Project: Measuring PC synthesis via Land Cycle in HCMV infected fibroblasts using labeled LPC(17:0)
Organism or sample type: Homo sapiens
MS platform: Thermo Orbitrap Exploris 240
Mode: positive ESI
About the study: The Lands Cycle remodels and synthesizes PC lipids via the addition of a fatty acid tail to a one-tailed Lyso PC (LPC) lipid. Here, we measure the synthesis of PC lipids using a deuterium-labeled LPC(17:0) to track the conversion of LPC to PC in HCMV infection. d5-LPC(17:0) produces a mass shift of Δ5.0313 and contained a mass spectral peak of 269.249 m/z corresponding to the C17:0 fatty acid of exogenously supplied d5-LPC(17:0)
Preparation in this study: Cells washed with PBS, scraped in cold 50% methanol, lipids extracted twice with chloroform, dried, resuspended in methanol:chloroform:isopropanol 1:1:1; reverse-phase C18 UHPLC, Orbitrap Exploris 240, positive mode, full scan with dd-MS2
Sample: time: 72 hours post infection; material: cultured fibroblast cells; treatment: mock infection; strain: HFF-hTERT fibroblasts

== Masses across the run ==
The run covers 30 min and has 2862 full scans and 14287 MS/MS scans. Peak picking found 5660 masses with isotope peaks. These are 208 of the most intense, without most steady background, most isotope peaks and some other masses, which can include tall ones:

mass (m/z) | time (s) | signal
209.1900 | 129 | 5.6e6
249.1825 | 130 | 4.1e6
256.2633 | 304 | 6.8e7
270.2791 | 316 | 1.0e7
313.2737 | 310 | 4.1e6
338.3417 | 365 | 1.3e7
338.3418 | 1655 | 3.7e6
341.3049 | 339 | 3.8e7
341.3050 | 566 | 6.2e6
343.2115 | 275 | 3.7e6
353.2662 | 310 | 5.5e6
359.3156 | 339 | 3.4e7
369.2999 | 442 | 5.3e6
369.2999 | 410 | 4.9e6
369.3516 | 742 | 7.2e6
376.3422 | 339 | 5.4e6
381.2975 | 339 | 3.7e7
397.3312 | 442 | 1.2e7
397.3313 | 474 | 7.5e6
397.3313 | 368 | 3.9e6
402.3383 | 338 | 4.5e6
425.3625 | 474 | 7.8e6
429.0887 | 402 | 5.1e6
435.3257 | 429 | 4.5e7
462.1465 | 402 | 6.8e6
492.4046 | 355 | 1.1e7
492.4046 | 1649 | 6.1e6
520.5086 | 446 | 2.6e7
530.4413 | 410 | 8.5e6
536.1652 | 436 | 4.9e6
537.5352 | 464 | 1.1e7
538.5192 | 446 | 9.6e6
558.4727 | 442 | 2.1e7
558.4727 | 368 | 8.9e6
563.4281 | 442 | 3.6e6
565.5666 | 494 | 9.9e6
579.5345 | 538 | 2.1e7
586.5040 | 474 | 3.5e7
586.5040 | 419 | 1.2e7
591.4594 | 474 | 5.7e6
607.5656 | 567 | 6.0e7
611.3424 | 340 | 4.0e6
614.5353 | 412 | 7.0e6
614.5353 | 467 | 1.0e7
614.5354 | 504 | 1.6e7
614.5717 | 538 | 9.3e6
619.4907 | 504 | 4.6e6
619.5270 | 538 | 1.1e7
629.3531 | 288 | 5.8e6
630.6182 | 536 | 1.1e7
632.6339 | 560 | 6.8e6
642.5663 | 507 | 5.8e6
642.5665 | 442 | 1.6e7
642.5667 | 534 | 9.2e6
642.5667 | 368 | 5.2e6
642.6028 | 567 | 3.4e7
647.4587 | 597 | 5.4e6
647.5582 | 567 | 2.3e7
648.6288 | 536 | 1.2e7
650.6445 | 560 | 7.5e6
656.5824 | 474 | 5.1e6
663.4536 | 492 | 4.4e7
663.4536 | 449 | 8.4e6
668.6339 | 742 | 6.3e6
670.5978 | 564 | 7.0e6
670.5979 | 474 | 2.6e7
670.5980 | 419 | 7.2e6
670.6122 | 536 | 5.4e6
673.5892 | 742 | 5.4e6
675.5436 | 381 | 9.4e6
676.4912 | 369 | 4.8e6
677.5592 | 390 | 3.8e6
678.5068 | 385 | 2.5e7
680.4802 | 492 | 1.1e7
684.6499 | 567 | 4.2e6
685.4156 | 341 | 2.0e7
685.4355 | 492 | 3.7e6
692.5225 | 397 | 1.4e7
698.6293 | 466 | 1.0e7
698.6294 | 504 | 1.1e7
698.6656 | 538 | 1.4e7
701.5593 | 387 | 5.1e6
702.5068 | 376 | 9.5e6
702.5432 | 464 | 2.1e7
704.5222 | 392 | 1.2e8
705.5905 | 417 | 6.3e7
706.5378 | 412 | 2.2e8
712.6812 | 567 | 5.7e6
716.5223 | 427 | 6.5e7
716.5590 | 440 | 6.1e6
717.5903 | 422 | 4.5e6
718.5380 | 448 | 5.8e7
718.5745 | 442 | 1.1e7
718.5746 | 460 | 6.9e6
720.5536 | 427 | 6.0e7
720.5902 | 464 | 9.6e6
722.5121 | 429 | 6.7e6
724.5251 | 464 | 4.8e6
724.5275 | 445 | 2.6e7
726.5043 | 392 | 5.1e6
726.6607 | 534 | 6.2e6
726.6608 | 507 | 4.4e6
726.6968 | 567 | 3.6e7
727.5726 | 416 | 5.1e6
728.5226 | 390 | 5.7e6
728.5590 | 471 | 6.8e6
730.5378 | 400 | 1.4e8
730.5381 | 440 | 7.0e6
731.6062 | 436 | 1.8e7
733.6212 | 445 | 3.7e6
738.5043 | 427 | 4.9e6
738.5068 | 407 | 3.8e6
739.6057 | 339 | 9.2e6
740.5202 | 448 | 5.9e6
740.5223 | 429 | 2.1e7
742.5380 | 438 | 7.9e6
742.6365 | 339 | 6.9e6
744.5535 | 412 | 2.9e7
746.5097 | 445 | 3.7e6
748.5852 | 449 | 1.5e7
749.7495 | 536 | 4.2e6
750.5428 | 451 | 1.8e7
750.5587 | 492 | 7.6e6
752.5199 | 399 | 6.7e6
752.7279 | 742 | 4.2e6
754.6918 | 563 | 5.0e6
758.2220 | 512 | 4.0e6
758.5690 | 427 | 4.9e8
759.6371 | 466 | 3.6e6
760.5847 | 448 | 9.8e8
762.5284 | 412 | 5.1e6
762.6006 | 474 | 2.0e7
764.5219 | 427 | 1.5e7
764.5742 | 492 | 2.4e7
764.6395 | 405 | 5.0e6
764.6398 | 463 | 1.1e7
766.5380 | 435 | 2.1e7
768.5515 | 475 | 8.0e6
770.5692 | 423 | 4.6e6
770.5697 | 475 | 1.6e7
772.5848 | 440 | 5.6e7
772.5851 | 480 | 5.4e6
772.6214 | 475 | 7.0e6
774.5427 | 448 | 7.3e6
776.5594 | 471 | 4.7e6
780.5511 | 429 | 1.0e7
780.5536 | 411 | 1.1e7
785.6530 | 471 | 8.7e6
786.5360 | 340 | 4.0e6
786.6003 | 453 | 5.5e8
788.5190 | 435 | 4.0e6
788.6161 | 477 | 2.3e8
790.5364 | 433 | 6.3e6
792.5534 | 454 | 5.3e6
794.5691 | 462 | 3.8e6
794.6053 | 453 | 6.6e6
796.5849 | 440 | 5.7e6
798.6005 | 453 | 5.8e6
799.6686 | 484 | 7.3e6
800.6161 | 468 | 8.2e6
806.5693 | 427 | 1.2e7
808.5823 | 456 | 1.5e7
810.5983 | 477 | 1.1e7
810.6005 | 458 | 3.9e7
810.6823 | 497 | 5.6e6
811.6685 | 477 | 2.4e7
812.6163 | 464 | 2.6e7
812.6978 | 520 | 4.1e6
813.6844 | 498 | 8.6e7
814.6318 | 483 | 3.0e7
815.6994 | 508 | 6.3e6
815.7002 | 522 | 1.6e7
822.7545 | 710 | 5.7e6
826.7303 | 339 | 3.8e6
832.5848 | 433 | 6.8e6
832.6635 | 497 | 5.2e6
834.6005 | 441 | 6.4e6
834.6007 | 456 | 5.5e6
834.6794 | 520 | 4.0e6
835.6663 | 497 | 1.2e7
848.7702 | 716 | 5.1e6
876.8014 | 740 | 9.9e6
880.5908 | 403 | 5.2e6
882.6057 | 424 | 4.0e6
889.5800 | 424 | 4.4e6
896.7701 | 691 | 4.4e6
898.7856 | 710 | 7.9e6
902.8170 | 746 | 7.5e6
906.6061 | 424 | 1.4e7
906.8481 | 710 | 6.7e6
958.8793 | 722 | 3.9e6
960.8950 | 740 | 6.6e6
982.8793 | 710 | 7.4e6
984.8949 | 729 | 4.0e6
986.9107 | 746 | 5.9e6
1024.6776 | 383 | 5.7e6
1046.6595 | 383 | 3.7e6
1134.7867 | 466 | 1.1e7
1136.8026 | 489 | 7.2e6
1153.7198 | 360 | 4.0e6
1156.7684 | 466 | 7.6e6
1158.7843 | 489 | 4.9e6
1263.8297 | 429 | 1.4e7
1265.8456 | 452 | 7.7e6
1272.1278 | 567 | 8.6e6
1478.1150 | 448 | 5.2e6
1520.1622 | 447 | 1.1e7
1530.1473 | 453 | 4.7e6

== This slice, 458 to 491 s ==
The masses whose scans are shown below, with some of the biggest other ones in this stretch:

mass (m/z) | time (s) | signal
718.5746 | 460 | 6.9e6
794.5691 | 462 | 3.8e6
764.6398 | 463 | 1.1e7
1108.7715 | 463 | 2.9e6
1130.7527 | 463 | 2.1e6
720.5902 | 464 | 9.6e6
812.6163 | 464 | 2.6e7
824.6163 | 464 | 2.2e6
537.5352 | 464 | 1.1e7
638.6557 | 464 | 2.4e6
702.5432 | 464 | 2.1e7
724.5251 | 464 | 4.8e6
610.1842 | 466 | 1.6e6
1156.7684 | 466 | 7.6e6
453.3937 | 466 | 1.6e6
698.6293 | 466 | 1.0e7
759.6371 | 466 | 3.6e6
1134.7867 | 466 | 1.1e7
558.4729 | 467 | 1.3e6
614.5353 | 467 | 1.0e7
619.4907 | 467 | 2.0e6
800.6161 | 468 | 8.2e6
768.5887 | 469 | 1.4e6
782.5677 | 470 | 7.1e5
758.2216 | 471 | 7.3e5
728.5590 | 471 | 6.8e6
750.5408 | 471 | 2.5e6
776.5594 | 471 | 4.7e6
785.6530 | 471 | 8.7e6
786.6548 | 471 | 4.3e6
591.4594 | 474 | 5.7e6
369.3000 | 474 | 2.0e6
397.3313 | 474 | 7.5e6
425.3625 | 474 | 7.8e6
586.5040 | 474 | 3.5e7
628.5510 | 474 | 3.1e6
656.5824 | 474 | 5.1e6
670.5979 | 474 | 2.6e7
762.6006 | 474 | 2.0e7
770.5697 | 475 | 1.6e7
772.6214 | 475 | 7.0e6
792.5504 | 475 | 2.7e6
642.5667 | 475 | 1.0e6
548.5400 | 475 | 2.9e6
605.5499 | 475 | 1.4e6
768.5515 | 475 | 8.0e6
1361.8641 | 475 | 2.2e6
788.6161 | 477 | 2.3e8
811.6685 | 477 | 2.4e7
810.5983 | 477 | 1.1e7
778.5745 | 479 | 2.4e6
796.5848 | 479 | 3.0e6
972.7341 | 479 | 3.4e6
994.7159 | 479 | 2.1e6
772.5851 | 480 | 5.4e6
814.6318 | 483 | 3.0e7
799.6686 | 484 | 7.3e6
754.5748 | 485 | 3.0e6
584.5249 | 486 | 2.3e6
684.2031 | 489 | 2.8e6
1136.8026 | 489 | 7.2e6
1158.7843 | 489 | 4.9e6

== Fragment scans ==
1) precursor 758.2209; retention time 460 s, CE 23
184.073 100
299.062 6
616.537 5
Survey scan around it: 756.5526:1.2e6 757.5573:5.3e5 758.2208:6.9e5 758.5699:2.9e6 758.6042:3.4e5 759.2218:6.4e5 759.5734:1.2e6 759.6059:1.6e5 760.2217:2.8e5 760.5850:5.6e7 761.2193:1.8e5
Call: Reads as siloxane background ion. This scan alone may not settle the call. The spectrum may be mixed.

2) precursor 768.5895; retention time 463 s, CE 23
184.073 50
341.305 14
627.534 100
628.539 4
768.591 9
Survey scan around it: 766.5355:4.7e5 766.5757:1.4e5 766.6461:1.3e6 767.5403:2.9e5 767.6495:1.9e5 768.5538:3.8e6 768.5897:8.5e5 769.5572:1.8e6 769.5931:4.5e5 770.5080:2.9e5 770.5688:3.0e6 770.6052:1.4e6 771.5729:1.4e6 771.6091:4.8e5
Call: Best ion formula, uncertain: C44H83NO7P+. Likely class: Glycerophospholipids. This scan alone may not settle the call. The spectrum may be mixed.
Peak formulas, by exact mass:
184.073 C5H15NO4P+
341.305 C21H41O3+
627.534 C41H71O4+
768.591 C44H83NO7P+ precursor

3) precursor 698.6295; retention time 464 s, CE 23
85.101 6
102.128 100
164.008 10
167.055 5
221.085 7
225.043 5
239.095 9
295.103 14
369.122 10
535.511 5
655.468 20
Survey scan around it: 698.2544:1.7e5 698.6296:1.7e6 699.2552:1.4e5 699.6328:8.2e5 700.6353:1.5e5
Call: Best ion formula, uncertain: C42H84NO6+. This scan alone may not settle the call.
Peak formulas, by exact mass:
85.101 C6H13+
102.128 C6H16N+
167.055 C5H11O6+

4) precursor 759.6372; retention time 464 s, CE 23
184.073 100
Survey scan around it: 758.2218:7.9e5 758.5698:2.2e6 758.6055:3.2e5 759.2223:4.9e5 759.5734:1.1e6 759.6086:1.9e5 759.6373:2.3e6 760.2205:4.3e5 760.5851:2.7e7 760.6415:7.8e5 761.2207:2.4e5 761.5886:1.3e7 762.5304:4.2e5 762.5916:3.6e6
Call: Lipid SM 38:1;O2 (C43H87N2O6P, [M+H]+); chains and positions are not fixed.
Peak formulas, by exact mass:
184.073 C5H15NO4P+

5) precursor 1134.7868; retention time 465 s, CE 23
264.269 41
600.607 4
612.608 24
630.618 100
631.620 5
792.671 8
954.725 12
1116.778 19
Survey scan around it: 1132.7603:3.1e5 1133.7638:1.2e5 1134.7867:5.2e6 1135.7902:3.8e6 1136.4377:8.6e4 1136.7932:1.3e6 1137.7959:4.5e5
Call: Ion C60H112NO18+, likely [M+H]+ of C60H111NO18; structure open. Likely class: Sphingolipids.
Peak formulas, by exact mass:
264.269 C18H34N+
630.618 C42H80NO2+
792.671 C48H90NO7+
954.725 C54H100NO12+ (loss of C6H12O6)
1116.778 C60H110NO17+ (loss of H2O)

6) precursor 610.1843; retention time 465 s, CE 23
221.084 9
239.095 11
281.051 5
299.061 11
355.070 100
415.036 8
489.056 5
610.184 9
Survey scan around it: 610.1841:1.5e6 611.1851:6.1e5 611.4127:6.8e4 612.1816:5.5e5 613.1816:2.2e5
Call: Reads as siloxane background ion.

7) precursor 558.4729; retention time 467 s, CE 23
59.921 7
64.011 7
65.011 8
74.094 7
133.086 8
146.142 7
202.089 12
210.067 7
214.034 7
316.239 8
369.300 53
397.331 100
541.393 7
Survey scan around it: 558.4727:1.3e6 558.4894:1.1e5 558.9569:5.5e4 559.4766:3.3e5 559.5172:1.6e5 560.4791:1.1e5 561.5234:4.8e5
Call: Best ion formula, uncertain: C32H64NO6+.
Peak formulas, by exact mass:
369.300 C22H41O4+ (loss of C10H23NO2)
397.331 C24H45O4+ (loss of C8H19NO2)

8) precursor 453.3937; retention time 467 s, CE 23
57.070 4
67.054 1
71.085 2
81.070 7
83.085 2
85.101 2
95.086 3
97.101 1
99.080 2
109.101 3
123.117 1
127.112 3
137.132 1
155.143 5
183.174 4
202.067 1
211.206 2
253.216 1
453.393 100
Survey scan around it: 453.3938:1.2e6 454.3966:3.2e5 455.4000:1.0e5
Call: Composition C28H53O4+; not identified further.
Peak formulas, by exact mass:
57.070 C4H9+
67.054 C5H7+
71.085 C5H11+
81.070 C6H9+
83.085 C6H11+
85.101 C6H13+
95.086 C7H11+
97.101 C7H13+
99.080 C6H11O+
109.101 C8H13+
123.117 C9H15+
127.112 C8H15O+
137.132 C10H17+
155.143 C10H19O+
183.174 C12H23O+
211.206 C14H27O+
253.216 C16H29O2+
453.393 C28H53O4+ precursor

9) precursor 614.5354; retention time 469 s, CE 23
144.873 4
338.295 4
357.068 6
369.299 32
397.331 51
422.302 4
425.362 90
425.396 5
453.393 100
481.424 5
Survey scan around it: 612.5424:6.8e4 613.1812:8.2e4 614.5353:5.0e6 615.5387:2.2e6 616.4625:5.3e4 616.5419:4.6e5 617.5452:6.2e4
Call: Ion C36H72NO6+, likely [M+NH4]+ of C36H68O6; structure open. Likely class: Glycerolipids.
Peak formulas, by exact mass:
369.299 C22H41O4+
397.331 C24H45O4+
425.362 C26H49O4+ (loss of C10H23NO2)
453.393 C28H53O4+ (loss of C8H19NO2)
481.424 C30H57O4+ (loss of C6H15NO2)

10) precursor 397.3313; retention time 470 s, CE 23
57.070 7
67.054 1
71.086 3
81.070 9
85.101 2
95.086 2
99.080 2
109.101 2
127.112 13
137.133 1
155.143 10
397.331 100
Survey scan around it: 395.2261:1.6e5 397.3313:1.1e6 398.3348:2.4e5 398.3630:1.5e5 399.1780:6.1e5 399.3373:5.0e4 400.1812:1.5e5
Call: Composition C24H45O4+; not identified further. Likely class: Fatty Acyls. May be an in-source fragment.
Peak formulas, by exact mass:
57.070 C4H9+
67.054 C5H7+
71.086 C5H11+
81.070 C6H9+
85.101 C6H13+
95.086 C7H11+
99.080 C6H11O+
109.101 C8H13+
127.112 C8H15O+
137.133 C10H17+
155.143 C10H19O+
397.331 C24H45O4+ precursor

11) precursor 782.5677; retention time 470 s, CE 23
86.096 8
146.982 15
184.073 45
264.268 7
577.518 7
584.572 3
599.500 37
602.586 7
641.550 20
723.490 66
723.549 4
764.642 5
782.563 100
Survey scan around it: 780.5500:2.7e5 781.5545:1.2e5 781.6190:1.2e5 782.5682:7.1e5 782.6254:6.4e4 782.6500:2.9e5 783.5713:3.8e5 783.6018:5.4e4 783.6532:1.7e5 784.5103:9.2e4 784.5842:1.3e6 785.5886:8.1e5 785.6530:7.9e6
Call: Composition C42H82NNaO8P+; not identified further. Likely class: Glycerophospholipids.
Peak formulas, by exact mass:
86.096 C5H12N+
146.982 C2H5NaO4P+
264.268 C18H34N+
577.518 C37H69O4+
599.500 C37H68NaO4+ (loss of C5H14NO4P)
782.563 C42H82NNaO8P+ precursor

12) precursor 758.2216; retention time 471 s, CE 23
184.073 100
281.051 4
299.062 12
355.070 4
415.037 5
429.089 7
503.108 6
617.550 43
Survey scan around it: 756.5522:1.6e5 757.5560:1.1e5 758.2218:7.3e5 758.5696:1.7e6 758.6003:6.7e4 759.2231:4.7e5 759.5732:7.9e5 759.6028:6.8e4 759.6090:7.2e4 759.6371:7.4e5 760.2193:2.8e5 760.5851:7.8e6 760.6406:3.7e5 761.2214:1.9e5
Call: Reads as siloxane background ion. This scan alone may not settle the call. The spectrum may be mixed.

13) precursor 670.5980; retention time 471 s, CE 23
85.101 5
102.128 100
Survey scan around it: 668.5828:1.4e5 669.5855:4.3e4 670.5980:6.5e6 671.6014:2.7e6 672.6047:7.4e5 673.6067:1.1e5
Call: Best ion formula, uncertain: C40H80NO6+.
Peak formulas, by exact mass:
85.101 C6H13+
102.128 C6H16N+

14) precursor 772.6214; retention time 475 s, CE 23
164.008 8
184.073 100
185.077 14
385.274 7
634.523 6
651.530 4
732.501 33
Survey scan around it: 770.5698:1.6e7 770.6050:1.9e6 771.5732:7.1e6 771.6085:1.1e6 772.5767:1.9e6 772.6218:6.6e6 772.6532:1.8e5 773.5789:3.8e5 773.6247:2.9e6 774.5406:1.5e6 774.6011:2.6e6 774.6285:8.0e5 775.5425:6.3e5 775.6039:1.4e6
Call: ether phosphatidylcholine; PC O-36:2; C44H86NO7P; [M+H]+.
Peak formulas, by exact mass:
184.073 C5H15NO4P+
385.274 C25H37O3+

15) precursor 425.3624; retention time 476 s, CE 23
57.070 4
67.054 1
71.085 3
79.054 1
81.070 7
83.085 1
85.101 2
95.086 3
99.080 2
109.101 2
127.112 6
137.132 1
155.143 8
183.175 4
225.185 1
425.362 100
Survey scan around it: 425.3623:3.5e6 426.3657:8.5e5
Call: Composition C26H49O4+; not identified further. May be an in-source fragment.
Peak formulas, by exact mass:
57.070 C4H9+
67.054 C5H7+
71.085 C5H11+
79.054 C6H7+
81.070 C6H9+
83.085 C6H11+
85.101 C6H13+
95.086 C7H11+
99.080 C6H11O+
109.101 C8H13+
127.112 C8H15O+
137.132 C10H17+
155.143 C10H19O+
183.175 C12H23O+
225.185 C14H25O2+
425.362 C26H49O4+ precursor

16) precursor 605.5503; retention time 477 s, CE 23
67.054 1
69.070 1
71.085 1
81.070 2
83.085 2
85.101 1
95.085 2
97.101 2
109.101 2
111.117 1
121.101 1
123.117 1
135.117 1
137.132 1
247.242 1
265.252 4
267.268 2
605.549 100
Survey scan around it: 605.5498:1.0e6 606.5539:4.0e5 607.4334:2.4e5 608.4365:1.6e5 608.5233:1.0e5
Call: Composition C39H73O4+; not identified further. Likely class: Glycerolipids.
Peak formulas, by exact mass:
67.054 C5H7+
69.070 C5H9+
71.085 C5H11+
81.070 C6H9+
83.085 C6H11+
85.101 C6H13+
95.085 C7H11+
97.101 C7H13+
109.101 C8H13+
111.117 C8H15+
121.101 C9H13+
123.117 C9H15+
135.117 C10H15+
137.132 C10H17+
247.242 C18H31+
265.252 C18H33O+
267.268 C18H35O+
605.549 C39H73O4+ precursor

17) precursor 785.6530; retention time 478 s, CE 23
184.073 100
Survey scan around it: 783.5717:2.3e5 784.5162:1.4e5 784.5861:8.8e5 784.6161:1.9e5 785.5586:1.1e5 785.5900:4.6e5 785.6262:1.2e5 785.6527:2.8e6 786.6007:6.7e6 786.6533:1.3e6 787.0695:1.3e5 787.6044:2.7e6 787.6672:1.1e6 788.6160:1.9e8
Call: Ion C45H90N2O6P+, likely [M+H]+ of C45H89N2O6P; structure open. Likely class: Sphingolipids.
Peak formulas, by exact mass:
184.073 C5H15NO4P+

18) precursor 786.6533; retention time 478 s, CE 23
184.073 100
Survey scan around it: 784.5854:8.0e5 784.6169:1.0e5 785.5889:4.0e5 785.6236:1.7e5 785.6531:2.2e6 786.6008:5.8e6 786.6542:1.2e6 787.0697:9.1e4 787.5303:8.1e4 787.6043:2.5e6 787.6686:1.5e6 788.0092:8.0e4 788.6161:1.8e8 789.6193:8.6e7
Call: Probably SM 40:2;O2, C45H89N2O6P, as [M+H]+. The selected precursor is its M+1 isotope peak. The spectrum may be mixed.

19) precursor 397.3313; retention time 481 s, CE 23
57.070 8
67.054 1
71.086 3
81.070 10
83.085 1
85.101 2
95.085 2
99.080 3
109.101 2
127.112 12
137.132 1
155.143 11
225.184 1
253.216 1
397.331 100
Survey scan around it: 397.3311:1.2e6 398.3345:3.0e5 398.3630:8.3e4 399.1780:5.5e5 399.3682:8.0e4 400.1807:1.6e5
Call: Composition C24H45O4+; not identified further. Likely class: Fatty Acyls. May be an in-source fragment.
Peak formulas, by exact mass:
57.070 C4H9+
67.054 C5H7+
71.086 C5H11+
81.070 C6H9+
83.085 C6H11+
85.101 C6H13+
95.085 C7H11+
99.080 C6H11O+
109.101 C8H13+
127.112 C8H15O+
137.132 C10H17+
155.143 C10H19O+
225.184 C14H25O2+ (loss of C10H20O2)
253.216 C16H29O2+ (loss of C8H16O2)
397.331 C24H45O4+ precursor

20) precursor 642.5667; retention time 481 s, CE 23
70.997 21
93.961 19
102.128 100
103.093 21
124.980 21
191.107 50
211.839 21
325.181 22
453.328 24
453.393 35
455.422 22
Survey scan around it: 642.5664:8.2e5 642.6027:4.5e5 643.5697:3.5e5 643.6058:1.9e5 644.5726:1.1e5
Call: Best ion formula, uncertain: C38H76NO6+. Likely class: Glycerolipids.
Peak formulas, by exact mass:
191.107 C12H15O2+
453.393 C28H53O4+ (loss of C10H23NO2)

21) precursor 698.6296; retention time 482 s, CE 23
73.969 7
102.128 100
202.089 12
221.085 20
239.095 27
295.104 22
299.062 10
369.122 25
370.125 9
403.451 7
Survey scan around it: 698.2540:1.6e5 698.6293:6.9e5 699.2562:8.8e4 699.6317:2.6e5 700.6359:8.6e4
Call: Best ion formula, uncertain: C42H84NO6+. This scan alone may not settle the call.

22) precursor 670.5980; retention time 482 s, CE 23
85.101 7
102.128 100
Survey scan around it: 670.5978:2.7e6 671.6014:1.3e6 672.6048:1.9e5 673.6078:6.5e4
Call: Best ion formula, uncertain: C40H80NO6+.
Peak formulas, by exact mass:
85.101 C6H13+
102.128 C6H16N+

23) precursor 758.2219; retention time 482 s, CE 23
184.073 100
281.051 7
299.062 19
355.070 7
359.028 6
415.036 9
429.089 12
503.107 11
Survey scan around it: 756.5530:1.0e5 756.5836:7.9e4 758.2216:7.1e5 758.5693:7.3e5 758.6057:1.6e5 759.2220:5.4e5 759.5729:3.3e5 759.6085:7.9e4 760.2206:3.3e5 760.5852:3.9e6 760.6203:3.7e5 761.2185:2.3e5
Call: Reads as siloxane background ion. The spectrum may be mixed.

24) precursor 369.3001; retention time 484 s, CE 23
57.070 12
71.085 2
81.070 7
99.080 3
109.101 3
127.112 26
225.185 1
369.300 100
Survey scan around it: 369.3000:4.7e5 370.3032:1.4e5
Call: Composition C22H41O4+; not identified further. Likely class: Fatty Acyls. May be an in-source fragment.
Peak formulas, by exact mass:
57.070 C4H9+
71.085 C5H11+
81.070 C6H9+
99.080 C6H11O+
109.101 C8H13+
127.112 C8H15O+
225.185 C14H25O2+ (loss of C8H16O2)
369.300 C22H41O4+ precursor

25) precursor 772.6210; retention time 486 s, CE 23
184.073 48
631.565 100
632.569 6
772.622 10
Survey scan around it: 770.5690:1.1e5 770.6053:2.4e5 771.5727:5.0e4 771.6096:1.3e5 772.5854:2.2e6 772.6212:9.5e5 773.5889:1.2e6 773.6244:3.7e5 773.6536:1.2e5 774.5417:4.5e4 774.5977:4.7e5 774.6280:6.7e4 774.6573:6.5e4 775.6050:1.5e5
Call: Lipid PC O-36:2 (C44H86NO7P, [M+H]+); chains and positions are not fixed.
Peak formulas, by exact mass:
184.073 C5H15NO4P+
631.565 C41H75O4+
772.622 C44H87NO7P+ precursor

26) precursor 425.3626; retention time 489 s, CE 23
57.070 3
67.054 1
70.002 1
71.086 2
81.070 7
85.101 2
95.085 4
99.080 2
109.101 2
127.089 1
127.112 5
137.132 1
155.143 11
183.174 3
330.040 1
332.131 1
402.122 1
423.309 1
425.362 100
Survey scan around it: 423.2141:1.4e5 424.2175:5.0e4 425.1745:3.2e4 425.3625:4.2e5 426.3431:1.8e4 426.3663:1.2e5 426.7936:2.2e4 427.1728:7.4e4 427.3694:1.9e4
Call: Composition C26H49O4+; not identified further.
Peak formulas, by exact mass:
57.070 C4H9+
67.054 C5H7+
71.086 C5H11+
81.070 C6H9+
85.101 C6H13+
95.085 C7H11+
99.080 C6H11O+
109.101 C8H13+
127.112 C8H15O+
137.132 C10H17+
155.143 C10H19O+
183.174 C12H23O+
425.362 C26H49O4+ precursor

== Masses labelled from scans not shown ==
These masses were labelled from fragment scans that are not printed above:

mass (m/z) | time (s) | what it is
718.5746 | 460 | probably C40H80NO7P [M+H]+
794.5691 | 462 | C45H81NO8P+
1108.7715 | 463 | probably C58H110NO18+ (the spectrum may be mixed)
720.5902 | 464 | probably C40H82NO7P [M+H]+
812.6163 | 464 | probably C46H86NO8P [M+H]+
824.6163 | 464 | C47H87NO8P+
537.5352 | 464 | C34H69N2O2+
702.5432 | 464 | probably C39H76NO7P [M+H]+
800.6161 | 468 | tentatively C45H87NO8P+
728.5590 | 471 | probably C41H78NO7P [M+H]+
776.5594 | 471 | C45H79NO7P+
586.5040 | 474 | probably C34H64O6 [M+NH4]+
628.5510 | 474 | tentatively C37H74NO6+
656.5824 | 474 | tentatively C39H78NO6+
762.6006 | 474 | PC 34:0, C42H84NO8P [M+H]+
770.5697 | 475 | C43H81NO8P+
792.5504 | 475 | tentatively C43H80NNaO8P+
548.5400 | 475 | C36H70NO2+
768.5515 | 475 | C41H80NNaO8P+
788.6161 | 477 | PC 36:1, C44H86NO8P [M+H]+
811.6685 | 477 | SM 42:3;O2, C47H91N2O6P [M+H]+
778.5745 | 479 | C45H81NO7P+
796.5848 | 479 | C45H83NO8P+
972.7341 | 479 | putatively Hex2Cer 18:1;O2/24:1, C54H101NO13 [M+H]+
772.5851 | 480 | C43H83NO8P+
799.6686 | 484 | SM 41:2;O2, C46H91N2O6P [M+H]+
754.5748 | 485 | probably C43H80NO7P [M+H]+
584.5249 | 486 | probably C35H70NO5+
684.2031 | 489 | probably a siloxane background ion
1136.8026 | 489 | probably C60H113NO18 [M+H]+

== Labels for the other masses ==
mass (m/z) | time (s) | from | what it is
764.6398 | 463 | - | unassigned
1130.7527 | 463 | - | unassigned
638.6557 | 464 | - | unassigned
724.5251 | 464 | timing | probably [M+Na]+ of the molecule that gives 702.5432 (C39H76NO7P)
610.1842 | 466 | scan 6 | probably a siloxane background ion
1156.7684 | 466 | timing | probably [M+Na]+ of the molecule that gives 1134.7867 (C60H111NO18)
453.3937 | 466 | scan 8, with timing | C28H53O4+, probably an in-source fragment of the molecule that gives 614.5353 (C36H68O6)
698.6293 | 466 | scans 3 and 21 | tentatively C42H84NO6+
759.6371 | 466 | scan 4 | SM 38:1;O2, C43H87N2O6P [M+H]+
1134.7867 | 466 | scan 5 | probably C60H111NO18 [M+H]+
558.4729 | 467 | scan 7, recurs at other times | tentatively C32H64NO6+ (perhaps background, or a peak's tail)
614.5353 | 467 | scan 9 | probably C36H68O6 [M+NH4]+
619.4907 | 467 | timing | probably [M+Na]+ of the molecule that gives 614.5353 (C36H68O6)
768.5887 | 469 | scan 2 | tentatively C44H83NO7P+ (the spectrum may be mixed)
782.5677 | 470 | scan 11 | C42H82NNaO8P+
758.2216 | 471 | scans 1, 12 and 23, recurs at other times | probably a siloxane background ion (perhaps background, or a peak's tail)
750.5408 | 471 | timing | probably [M+Na]+ of the molecule that gives 728.5590 (C41H78NO7P)
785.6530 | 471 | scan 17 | probably C45H89N2O6P [M+H]+
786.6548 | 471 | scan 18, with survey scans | probably an isotope peak of 785.6530
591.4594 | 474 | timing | probably [M+Na]+ of the molecule that gives 586.5040 (C34H64O6)
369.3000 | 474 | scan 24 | C22H41O4+
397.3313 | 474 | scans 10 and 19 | C24H45O4+
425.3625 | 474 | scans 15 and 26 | C26H49O4+
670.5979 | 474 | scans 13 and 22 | tentatively C40H80NO6+
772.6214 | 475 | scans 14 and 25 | PC O-36:2, C44H86NO7P [M+H]+
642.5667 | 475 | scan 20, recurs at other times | tentatively C38H76NO6+ (perhaps background, or a peak's tail)
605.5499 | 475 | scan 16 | C39H73O4+
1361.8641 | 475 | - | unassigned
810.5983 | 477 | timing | probably [M+Na]+ of the molecule that gives 788.6161 (PC 36:1)
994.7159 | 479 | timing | probably [M+Na]+ of the molecule that gives 972.7341 (putatively Hex2Cer 18:1;O2/24:1)
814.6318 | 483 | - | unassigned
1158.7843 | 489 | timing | probably [M+Na]+ of the molecule that gives 1136.8026 (C60H113NO18)

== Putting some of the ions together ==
- At 464 s, 2 masses probably come from one molecule, C39H76NO7P: 702.5432 [M+H]+ and 724.5251 [M+Na]+.
- At 466 s, 2 masses probably come from one molecule, C60H111NO18: 1134.7867 [M+H]+ and 1156.7684 [M+Na]+.
- At 467 s, 3 masses probably come from one molecule, C36H68O6: 614.5353 [M+NH4]+, 619.4907 [M+Na]+ and 453.3937 fragment.
- At 471 s, 2 masses probably come from one molecule, C41H78NO7P: 728.5590 [M+H]+ and 750.5408 [M+Na]+.
- At 474 s, 2 masses probably come from one molecule, C34H64O6: 586.5040 [M+NH4]+ and 591.4594 [M+Na]+.
- At 477 s, 2 masses probably come from one molecule, PC 36:1 (C44H86NO8P): 788.6161 [M+H]+ and 810.5983 [M+Na]+.
- At 479 s, 2 masses probably come from one molecule, putatively Hex2Cer 18:1;O2/24:1 (C54H101NO13): 972.7341 [M+H]+ and 994.7159 [M+Na]+.
- At 489 s, 2 masses probably come from one molecule, C60H113NO18: 1136.8026 [M+H]+ and 1158.7843 [M+Na]+.